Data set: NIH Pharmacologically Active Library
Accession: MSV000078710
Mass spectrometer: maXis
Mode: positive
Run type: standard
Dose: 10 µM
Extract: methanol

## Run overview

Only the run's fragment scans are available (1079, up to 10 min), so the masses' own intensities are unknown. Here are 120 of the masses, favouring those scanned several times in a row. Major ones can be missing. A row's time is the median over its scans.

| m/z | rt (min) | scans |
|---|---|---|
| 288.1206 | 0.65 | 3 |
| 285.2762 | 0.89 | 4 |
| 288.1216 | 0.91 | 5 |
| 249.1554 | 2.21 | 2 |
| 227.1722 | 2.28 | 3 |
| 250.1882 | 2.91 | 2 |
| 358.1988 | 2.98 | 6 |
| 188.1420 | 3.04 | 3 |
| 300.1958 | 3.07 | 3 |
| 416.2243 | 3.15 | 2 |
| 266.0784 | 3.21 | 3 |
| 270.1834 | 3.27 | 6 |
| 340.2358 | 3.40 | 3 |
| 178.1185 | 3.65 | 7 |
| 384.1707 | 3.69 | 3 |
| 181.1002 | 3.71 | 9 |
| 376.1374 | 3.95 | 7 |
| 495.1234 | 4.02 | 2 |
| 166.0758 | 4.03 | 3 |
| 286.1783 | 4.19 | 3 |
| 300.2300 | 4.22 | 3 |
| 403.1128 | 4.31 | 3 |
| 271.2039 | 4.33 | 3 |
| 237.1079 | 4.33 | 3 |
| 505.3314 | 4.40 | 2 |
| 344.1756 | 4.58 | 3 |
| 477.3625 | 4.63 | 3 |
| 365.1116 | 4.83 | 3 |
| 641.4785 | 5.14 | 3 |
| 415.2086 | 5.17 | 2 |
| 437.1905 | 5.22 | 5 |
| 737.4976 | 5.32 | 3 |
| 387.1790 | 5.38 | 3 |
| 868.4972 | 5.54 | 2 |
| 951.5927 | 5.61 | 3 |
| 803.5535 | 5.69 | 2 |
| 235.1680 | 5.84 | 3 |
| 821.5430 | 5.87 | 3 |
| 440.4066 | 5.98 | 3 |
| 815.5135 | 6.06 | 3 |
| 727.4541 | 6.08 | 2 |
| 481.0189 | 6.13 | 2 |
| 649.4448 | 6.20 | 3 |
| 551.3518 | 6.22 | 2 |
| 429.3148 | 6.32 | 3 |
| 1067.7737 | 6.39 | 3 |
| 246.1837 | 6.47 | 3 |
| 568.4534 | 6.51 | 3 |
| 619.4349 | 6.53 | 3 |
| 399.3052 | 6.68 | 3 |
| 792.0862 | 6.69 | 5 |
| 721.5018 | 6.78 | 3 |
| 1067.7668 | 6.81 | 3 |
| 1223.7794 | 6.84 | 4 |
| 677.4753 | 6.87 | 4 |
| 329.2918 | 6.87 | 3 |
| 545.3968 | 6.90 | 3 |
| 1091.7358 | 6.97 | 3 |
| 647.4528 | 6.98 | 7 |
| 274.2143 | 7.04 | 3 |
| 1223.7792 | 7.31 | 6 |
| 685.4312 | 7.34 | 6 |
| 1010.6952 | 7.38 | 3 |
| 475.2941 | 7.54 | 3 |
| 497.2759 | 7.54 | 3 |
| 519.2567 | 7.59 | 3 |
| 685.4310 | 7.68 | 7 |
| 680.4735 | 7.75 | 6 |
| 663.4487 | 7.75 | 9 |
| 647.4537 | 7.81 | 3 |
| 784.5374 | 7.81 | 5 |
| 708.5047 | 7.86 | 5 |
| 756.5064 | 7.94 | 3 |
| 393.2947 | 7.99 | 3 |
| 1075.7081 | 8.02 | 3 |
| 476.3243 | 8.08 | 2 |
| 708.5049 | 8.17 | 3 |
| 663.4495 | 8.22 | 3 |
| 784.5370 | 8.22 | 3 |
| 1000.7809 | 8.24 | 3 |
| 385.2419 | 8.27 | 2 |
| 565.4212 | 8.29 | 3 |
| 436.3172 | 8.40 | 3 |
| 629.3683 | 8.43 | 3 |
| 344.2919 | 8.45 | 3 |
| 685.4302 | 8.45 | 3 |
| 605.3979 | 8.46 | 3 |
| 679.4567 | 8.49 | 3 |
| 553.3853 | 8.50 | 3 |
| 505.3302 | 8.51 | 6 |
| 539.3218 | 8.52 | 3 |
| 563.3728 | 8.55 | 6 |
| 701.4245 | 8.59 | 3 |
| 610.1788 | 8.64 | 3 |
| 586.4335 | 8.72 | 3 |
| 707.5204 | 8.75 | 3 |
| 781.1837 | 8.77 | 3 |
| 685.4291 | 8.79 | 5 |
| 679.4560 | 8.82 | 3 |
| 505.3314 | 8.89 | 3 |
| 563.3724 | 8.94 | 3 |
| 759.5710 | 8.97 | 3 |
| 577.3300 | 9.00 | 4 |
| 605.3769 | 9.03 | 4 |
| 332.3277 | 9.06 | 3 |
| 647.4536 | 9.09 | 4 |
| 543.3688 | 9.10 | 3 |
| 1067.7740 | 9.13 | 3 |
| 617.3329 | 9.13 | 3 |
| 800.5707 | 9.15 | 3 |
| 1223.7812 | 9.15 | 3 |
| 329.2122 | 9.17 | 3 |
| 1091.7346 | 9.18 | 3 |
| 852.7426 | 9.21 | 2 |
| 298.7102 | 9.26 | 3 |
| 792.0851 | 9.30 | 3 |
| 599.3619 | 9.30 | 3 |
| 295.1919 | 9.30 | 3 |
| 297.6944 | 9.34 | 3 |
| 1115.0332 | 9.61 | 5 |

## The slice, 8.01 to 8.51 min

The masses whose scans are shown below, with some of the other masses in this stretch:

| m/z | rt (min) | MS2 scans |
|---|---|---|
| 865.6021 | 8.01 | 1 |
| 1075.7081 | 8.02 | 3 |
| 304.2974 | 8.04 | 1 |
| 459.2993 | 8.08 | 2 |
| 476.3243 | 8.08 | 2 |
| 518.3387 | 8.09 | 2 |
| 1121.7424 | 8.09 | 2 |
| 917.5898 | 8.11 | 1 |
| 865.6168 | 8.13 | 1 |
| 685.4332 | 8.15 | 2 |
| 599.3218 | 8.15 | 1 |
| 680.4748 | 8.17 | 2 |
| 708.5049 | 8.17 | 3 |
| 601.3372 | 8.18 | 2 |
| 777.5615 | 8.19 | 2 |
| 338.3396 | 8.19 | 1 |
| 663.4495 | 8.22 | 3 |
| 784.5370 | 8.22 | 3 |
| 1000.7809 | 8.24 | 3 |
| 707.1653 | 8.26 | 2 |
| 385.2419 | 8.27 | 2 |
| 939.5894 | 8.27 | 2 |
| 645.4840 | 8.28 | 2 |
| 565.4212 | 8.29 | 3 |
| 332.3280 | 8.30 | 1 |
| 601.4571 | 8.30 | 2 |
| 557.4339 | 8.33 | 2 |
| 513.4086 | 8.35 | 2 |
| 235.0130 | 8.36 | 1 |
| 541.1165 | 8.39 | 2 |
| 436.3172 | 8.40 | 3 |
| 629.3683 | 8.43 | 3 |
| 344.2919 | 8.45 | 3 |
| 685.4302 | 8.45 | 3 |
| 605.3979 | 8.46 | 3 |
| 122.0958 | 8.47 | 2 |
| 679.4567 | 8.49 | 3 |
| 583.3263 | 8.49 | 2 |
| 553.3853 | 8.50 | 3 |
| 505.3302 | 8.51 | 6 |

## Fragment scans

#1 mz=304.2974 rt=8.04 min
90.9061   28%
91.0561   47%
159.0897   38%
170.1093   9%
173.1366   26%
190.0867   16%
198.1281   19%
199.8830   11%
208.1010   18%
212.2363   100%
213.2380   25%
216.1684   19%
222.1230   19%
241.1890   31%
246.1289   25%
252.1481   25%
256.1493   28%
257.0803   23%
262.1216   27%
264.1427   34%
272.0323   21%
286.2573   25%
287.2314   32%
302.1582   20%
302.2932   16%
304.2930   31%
Tentatively Benzododecinium, CCCCCCCCCCCC[N+](C)(C)Cc1ccccc1 or a related isomer (C21H38N, [M]+). Much of the strong signal is not assigned to this ion.

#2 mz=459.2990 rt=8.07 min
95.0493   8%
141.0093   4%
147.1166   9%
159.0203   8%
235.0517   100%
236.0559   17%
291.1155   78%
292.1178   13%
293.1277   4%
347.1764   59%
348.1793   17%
C28H44O3P+; most likely C28H43O3P as [M+H]+. No structure assigned. Estimated probability 0.85. Class: Benzene and substituted derivatives. A better scan would help confirm this.
Peak assignments:
- m/z 147.1166 C11H15+
- m/z 159.0203 C6H8O3P+
- m/z 291.1155 C16H20O3P+
- m/z 347.1764 C20H28O3P+
Chance of each structure for C28H43O3P [M+H]+:
- 0.44 bis(2,4-ditert-butylphenyl) hydrogen phosphite, CC(C)(C)c1ccc(OP(O)Oc2ccc(C(C)(C)C)cc2C(C)(C)C)c(C(C)(C)C)c1
- 0.03 bis(3,5-ditert-butylphenyl) hydrogen phosphite, CC(C)(C)c1cc(OP(O)Oc2cc(C(C)(C)C)cc(C(C)(C)C)c2)cc(C(C)(C)C)c1
- 0.03 bis(3,4-ditert-butylphenyl) hydrogen phosphite, CC(C)(C)c1ccc(OP(O)Oc2ccc(C(C)(C)C)c(C(C)(C)C)c2)cc1C(C)(C)C
- 0.50 something else

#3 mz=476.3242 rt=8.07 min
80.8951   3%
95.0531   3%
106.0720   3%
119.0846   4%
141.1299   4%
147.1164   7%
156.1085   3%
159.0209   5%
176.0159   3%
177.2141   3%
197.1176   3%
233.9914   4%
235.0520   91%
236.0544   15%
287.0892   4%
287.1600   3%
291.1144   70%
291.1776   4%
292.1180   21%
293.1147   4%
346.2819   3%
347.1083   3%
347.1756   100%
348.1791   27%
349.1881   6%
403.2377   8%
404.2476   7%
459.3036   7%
Elutes with scan 2, and the two masses fit one molecule, C28H43O3P, as [M+H]+ there and [M+NH4]+ here. [M+NH4]+ of C28H43O3P; best candidate, uncertain: bis(2,4-ditert-butylphenyl) hydrogen phosphite, CC(C)(C)c1ccc(OP(O)Oc2ccc(C(C)(C)C)cc2C(C)(C)C)c(C(C)(C)C)c1. Estimated probability 0.56. Class: Benzene and substituted derivatives.
Peak assignments:
- m/z 147.1164 C11H15+
- m/z 291.1144 C16H20O3P+
- m/z 347.1756 C20H28O3P+
- m/z 349.1881 C20H30O3P+
- m/z 403.2377 C24H36O3P+
- m/z 459.3036 C28H44O3P+
Chance of each structure for C28H43O3P [M+NH4]+:
- 0.56 bis(2,4-ditert-butylphenyl) hydrogen phosphite, CC(C)(C)c1ccc(OP(O)Oc2ccc(C(C)(C)C)cc2C(C)(C)C)c(C(C)(C)C)c1
- 0.44 something else

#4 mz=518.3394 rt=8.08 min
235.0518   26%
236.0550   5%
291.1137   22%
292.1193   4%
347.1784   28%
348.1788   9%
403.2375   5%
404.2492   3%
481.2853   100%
C30H49NO4P+; most likely C30H45O4P as [M+NH4]+. No structure assigned. Much of the strong signal is not assigned to this ion.

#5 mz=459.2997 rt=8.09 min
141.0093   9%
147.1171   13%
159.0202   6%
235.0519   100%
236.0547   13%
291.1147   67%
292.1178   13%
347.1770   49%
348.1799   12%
Comes out with scan 3, and the two masses fit one molecule, C28H43O3P, as [M+NH4]+ there and [M+H]+ here. The ion is then C28H44O3P+.
Peak assignments:
- m/z 147.1171 C11H15+
- m/z 159.0202 C6H8O3P+
- m/z 291.1147 C16H20O3P+
- m/z 347.1770 C20H28O3P+
Chance of each structure for C28H43O3P [M+H]+:
- 0.49 bis(2,4-ditert-butylphenyl) hydrogen phosphite, CC(C)(C)c1ccc(OP(O)Oc2ccc(C(C)(C)C)cc2C(C)(C)C)c(C(C)(C)C)c1
- 0.03 bis(3,5-ditert-butylphenyl) hydrogen phosphite, CC(C)(C)c1cc(OP(O)Oc2cc(C(C)(C)C)cc(C(C)(C)C)c2)cc(C(C)(C)C)c1
- 0.03 bis(3,4-ditert-butylphenyl) hydrogen phosphite, CC(C)(C)c1ccc(OP(O)Oc2ccc(C(C)(C)C)c(C(C)(C)C)c2)cc1C(C)(C)C
- 0.45 something else

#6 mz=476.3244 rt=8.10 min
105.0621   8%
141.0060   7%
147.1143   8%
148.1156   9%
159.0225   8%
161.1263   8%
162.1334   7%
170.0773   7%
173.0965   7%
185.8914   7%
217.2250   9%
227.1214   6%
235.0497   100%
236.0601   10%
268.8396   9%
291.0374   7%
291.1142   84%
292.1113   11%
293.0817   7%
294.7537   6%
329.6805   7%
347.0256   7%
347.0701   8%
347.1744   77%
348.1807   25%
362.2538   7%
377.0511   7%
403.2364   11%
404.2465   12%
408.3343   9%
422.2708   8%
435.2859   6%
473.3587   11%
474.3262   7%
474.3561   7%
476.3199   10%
Appears at about the same time as scan 2, and the two masses fit one molecule, C28H43O3P, as [M+H]+ there and [M+NH4]+ here. From this scan alone: Tentative composition C30H42N3O2+. A better scan would help confirm this. Estimated probability 0.71.
Peak assignments:
- m/z 161.1263 C7H17N2O2+
- m/z 173.0965 C12H13O+
- m/z 217.2250 C12H29N2O+
- m/z 291.1142 C18H15N2O2+
- m/z 347.1744 C22H23N2O2+
- m/z 362.2538 C24H32N3+
- m/z 403.2364 C26H31N2O2+

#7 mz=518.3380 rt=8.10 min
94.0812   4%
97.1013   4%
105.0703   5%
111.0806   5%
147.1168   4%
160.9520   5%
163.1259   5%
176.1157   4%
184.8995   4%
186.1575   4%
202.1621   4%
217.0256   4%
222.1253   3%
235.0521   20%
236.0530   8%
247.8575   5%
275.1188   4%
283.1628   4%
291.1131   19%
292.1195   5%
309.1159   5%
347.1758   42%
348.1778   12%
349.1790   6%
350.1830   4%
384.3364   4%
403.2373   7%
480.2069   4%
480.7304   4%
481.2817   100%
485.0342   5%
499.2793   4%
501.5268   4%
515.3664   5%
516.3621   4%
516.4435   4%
Tentative composition C30H49NO4P+. Much of the strong signal is not assigned to this ion.

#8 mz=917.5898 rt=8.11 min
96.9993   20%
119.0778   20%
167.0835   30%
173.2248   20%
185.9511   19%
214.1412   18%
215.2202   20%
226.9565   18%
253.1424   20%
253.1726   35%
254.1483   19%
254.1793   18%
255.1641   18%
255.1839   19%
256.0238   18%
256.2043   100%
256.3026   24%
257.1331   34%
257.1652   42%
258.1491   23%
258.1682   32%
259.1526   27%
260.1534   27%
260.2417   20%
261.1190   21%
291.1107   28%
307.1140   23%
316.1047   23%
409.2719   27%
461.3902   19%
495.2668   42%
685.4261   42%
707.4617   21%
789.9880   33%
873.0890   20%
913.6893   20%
Tentative composition C56H87O6P2+. Another ion of the same compound would help confirm this. Estimated probability 0.50.
Peak assignments:
- m/z 257.1331 C20H17+

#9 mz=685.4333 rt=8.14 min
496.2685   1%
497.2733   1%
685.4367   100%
Composition C42H63NaO4P+; not identified further. Another ion of the same compound would help confirm this. Estimated probability 0.93.
Peak assignments:
- m/z 497.2733 C28H43NaO4P+
- m/z 685.4367 C42H63NaO4P+ precursor

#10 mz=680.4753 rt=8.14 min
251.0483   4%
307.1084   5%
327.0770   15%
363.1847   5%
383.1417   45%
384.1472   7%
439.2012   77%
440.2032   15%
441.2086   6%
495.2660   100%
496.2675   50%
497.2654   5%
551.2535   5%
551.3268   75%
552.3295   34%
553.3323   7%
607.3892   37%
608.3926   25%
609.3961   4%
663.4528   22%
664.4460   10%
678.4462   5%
Likely Tris(2,4-di-tert-butylphenyl)phosphate, CC(C)(C)c1ccc(OP(=O)(Oc2ccc(C(C)(C)C)cc2C(C)(C)C)Oc2ccc(C(C)(C)C)cc2C(C)(C)C)c(C(C)(C)C)c1 (C42H63O4P, [M+NH4]+). Estimated probability 0.77. Class: Organic phosphoric acids and derivatives.
Peak assignments:
- m/z 383.1417 C22H24O4P+
- m/z 439.2012 C26H32O4P+
- m/z 495.2660 C30H40O4P+
- m/z 551.3268 C34H48O4P+
- m/z 607.3892 C38H56O4P+
- m/z 663.4528 C42H64O4P+
- m/z 664.4460 C41H63NO4P+
Chance of each structure for C42H63O4P [M+NH4]+:
- 0.77 Tris(2,4-di-tert-butylphenyl)phosphate, CC(C)(C)c1ccc(OP(=O)(Oc2ccc(C(C)(C)C)cc2C(C)(C)C)Oc2ccc(C(C)(C)C)cc2C(C)(C)C)c(C(C)(C)C)c1
- 0.23 something else

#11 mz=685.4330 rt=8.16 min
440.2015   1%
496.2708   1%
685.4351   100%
Comes out with scan 10, and the two masses fit one molecule, C42H63O4P, as [M+NH4]+ there and [M+Na]+ here. The ion is then C42H63NaO4P+.

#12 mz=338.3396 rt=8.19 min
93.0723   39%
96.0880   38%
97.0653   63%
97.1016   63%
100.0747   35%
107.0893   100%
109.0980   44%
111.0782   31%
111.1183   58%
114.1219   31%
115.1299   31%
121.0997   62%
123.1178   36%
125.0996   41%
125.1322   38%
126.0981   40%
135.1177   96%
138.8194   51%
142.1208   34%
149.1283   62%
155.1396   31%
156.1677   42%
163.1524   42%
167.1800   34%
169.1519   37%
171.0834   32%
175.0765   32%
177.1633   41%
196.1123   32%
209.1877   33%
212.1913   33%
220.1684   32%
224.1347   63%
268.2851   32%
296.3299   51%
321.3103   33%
Tentative composition C22H44NO+. Much of the strong signal is not assigned to this ion.

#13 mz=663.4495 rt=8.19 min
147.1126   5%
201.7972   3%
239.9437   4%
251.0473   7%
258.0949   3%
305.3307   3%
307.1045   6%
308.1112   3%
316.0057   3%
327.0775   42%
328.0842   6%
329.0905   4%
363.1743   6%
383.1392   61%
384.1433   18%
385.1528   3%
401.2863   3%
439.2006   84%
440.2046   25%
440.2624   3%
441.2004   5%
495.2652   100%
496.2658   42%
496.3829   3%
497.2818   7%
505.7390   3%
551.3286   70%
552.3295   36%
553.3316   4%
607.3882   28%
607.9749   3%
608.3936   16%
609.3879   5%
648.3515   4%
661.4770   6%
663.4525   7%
Comes out with scan 10, and together they fit one molecule, C42H63O4P, as [M+NH4]+ there and [M+H]+ here. Likely Tris(2,4-di-tert-butylphenyl)phosphate, CC(C)(C)c1ccc(OP(=O)(Oc2ccc(C(C)(C)C)cc2C(C)(C)C)Oc2ccc(C(C)(C)C)cc2C(C)(C)C)c(C(C)(C)C)c1 (C42H63O4P, [M+H]+). Estimated probability 0.82. Class: Organic phosphoric acids and derivatives.
Peak assignments:
- m/z 383.1392 C22H24O4P+
- m/z 439.2006 C26H32O4P+
- m/z 495.2652 C30H40O4P+
- m/z 497.2818 C30H42O4P+
- m/z 551.3286 C34H48O4P+
- m/z 607.3882 C38H56O4P+
- m/z 663.4525 C42H64O4P+ precursor
Chance of each structure for C42H63O4P [M+H]+:
- 0.82 Tris(2,4-di-tert-butylphenyl)phosphate, CC(C)(C)c1ccc(OP(=O)(Oc2ccc(C(C)(C)C)cc2C(C)(C)C)Oc2ccc(C(C)(C)C)cc2C(C)(C)C)c(C(C)(C)C)c1
- 0.18 something else

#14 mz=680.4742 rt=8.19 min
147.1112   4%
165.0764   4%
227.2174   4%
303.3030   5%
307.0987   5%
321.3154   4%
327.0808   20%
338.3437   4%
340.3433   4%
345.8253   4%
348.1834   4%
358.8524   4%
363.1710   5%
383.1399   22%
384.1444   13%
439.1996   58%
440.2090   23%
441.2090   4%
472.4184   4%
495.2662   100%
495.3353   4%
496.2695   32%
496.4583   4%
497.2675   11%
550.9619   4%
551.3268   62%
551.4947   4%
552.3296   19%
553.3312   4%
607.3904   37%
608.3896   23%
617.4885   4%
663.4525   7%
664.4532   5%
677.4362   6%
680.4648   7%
Composition C42H67NO4P+; not identified further. Estimated probability 0.94. Class: Organic phosphoric acids and derivatives.
Peak assignments:
- m/z 303.3030 C22H39+
- m/z 383.1399 C22H24O4P+
- m/z 439.1996 C26H32O4P+
- m/z 495.2662 C30H40O4P+
- m/z 551.3268 C34H48O4P+
- m/z 607.3904 C38H56O4P+
- m/z 608.3896 C37H55NO4P+
- m/z 663.4525 C42H64O4P+
- m/z 664.4532 C41H63NO4P+

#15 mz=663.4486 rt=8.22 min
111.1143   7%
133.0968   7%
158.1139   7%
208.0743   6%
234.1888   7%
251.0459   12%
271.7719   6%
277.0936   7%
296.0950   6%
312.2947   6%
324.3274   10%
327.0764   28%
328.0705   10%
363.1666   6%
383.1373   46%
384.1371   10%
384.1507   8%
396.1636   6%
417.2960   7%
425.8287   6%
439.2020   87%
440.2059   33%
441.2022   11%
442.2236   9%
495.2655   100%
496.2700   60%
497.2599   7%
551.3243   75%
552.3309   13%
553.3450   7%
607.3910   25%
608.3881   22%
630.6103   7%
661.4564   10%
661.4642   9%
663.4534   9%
Elutes with scan 10, and together they fit one molecule, C42H63O4P, as [M+NH4]+ there and [M+H]+ here. Likely Tris(2,4-di-tert-butylphenyl)phosphate, CC(C)(C)c1ccc(OP(=O)(Oc2ccc(C(C)(C)C)cc2C(C)(C)C)Oc2ccc(C(C)(C)C)cc2C(C)(C)C)c(C(C)(C)C)c1 (C42H63O4P, [M+H]+). Estimated probability 0.80. Class: Organic phosphoric acids and derivatives.
Peak assignments:
- m/z 363.1666 C20H28O4P+
- m/z 383.1373 C22H24O4P+
- m/z 439.2020 C26H32O4P+
- m/z 495.2655 C30H40O4P+
- m/z 551.3243 C34H48O4P+
- m/z 553.3450 C34H50O4P+
- m/z 607.3910 C38H56O4P+
- m/z 663.4534 C42H64O4P+ precursor
Chance of each structure for C42H63O4P [M+H]+:
- 0.80 Tris(2,4-di-tert-butylphenyl)phosphate, CC(C)(C)c1ccc(OP(=O)(Oc2ccc(C(C)(C)C)cc2C(C)(C)C)Oc2ccc(C(C)(C)C)cc2C(C)(C)C)c(C(C)(C)C)c1
- 0.20 something else

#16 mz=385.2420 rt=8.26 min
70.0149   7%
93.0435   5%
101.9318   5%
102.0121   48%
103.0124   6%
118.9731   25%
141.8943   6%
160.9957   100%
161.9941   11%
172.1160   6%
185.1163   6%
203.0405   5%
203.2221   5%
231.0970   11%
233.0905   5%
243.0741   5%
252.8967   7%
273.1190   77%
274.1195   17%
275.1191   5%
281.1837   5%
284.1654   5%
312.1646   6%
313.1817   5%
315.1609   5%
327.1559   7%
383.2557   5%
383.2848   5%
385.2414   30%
C19H37N4S2+; most likely C19H36N4S2 as [M+H]+. No structure assigned. Estimated probability 0.94.
Peak assignments:
- m/z 93.0435 C5H5N2+
- m/z 118.9731 C2H3N2S2+
- m/z 172.1160 C9H18NS+
- m/z 203.0405 C6H11N4S2+
- m/z 203.2221 C10H27N4+
- m/z 231.0970 C10H19N2S2+
- m/z 233.0905 C8H17N4S2+
- m/z 243.0741 C9H15N4S2+
- m/z 273.1190 C11H21N4S2+
- m/z 281.1837 C11H29N4S2+
- m/z 385.2414 C19H37N4S2+ precursor
Chance of each structure for C19H36N4S2 [M+H]+:
- 0.37 4,6-bis(octylsulfanyl)-1,3,5-triazin-2-amine, CCCCCCCCSc1nc(N)nc(SCCCCCCCC)n1
- 0.11 6-(dioctylamino)-1H-1,3,5-triazine-2,4-dithione, CCCCCCCCN(CCCCCCCC)c1nc(=S)[nH]c(=S)[nH]1
- 0.08 6-[bis(2-ethylhexyl)amino]-1H-1,3,5-triazine-2,4-dithione, CCCCC(CC)CN(CC(CC)CCCC)c1nc(=S)[nH]c(=S)[nH]1
- 0.06 CCCCC(CC)CSc1nc(N)nc(SCC(CC)CCCC)n1 (in silico)
- 0.38 something else

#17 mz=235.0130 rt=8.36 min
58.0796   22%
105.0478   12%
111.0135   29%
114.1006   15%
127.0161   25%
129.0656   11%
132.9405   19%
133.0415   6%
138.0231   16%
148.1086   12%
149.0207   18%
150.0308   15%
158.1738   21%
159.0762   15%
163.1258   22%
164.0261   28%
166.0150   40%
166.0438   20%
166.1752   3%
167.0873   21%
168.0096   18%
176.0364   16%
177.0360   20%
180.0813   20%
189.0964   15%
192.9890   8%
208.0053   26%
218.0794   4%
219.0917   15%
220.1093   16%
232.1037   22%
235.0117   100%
Tentative composition C8H6F3N2OS+. Much of the strong signal is not assigned to this ion.

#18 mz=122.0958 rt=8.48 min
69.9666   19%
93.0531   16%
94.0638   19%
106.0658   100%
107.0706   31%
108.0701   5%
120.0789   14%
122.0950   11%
C8H12N+; most likely C8H11N as [M+H]+. No structure assigned. Estimated probability 0.94.
Peak assignments:
- m/z 94.0638 C6H8N+
- m/z 106.0658 C7H8N+
- m/z 122.0950 C8H12N+ precursor
Chance of each structure for C8H11N [M+H]+:
- 0.13 2,4,6-Trimethylpyridine, Cc1cc(C)nc(C)c1
- 0.06 N,N-Dimethylaniline, CN(C)c1ccccc1
- 0.81 something else

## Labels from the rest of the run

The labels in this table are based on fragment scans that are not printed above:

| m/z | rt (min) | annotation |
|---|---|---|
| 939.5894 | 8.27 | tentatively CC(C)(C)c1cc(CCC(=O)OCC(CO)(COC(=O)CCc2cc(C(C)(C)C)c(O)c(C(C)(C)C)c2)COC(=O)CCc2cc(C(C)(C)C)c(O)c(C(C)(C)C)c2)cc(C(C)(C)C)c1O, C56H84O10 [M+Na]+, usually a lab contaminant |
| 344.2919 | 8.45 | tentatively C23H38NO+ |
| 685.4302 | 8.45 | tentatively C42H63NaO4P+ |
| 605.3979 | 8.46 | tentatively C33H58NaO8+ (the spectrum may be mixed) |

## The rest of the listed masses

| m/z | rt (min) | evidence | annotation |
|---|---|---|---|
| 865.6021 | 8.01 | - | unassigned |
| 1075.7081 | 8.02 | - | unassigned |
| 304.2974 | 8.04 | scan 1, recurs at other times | tentatively Benzododecinium or an isomer, C21H38N [M]+ (the spectrum may be mixed), usually a lab contaminant (perhaps background, or a peak's tail) |
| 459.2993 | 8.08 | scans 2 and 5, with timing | probably [M+H]+ of the molecule that gives 476.3243 (C28H43O3P), usually a lab contaminant |
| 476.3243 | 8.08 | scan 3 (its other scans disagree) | tentatively bis(2,4-ditert-butylphenyl) hydrogen phosphite, C28H43O3P [M+NH4]+, usually a lab contaminant |
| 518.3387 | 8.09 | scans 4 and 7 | probably C30H45O4P [M+NH4]+ (the spectrum may be mixed) |
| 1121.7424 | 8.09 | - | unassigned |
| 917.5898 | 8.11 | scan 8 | tentatively C56H87O6P2+ |
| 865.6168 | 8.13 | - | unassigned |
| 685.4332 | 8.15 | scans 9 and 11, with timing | probably [M+Na]+ of the molecule that gives 663.4495 (likely Tris(2,4-di-tert-butylphenyl)phosphate), usually a lab contaminant |
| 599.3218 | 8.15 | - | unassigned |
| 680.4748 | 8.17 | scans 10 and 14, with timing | probably [M+NH4]+ of the molecule that gives 663.4495 (likely Tris(2,4-di-tert-butylphenyl)phosphate), usually a lab contaminant |
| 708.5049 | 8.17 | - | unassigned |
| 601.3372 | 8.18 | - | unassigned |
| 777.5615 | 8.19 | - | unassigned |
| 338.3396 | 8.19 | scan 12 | tentatively C22H44NO+ (the spectrum may be mixed) |
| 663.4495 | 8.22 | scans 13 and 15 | likely Tris(2,4-di-tert-butylphenyl)phosphate, C42H63O4P [M+H]+, usually a lab contaminant |
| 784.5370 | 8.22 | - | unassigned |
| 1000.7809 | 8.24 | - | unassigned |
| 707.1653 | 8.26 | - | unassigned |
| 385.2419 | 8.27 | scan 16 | probably C19H36N4S2 [M+H]+ |
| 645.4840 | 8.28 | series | probably a PEG-type polymer or detergent, in a series 44.026 Da apart in neutral mass |
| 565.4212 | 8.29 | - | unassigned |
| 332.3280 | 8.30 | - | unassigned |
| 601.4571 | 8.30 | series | probably a PEG-type polymer or detergent, in a series 44.026 Da apart in neutral mass |
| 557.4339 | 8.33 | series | probably a PEG-type polymer or detergent, in a series 44.026 Da apart in neutral mass |
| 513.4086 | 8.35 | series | probably a PEG-type polymer or detergent, in a series 44.026 Da apart in neutral mass |
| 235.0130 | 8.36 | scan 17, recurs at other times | tentatively C8H6F3N2OS+ (the spectrum may be mixed) (perhaps background, or a peak's tail) |
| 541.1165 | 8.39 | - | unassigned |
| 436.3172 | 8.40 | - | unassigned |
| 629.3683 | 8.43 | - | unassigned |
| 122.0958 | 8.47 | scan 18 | probably C8H11N [M+H]+ |
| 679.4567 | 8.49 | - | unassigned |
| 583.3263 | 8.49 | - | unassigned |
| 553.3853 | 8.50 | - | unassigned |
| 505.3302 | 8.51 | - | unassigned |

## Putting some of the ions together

- At 8.08 min, 2 masses probably come from one molecule, tentatively bis(2,4-ditert-butylphenyl) hydrogen phosphite (C28H43O3P), usually a lab contaminant: 476.3243 [M+NH4]+ and 459.2993 [M+H]+.
- At 8.22 min, 3 masses probably come from one molecule, likely Tris(2,4-di-tert-butylphenyl)phosphate (C42H63O4P), usually a lab contaminant: 663.4495 [M+H]+, 685.4332 [M+Na]+ and 680.4748 [M+NH4]+.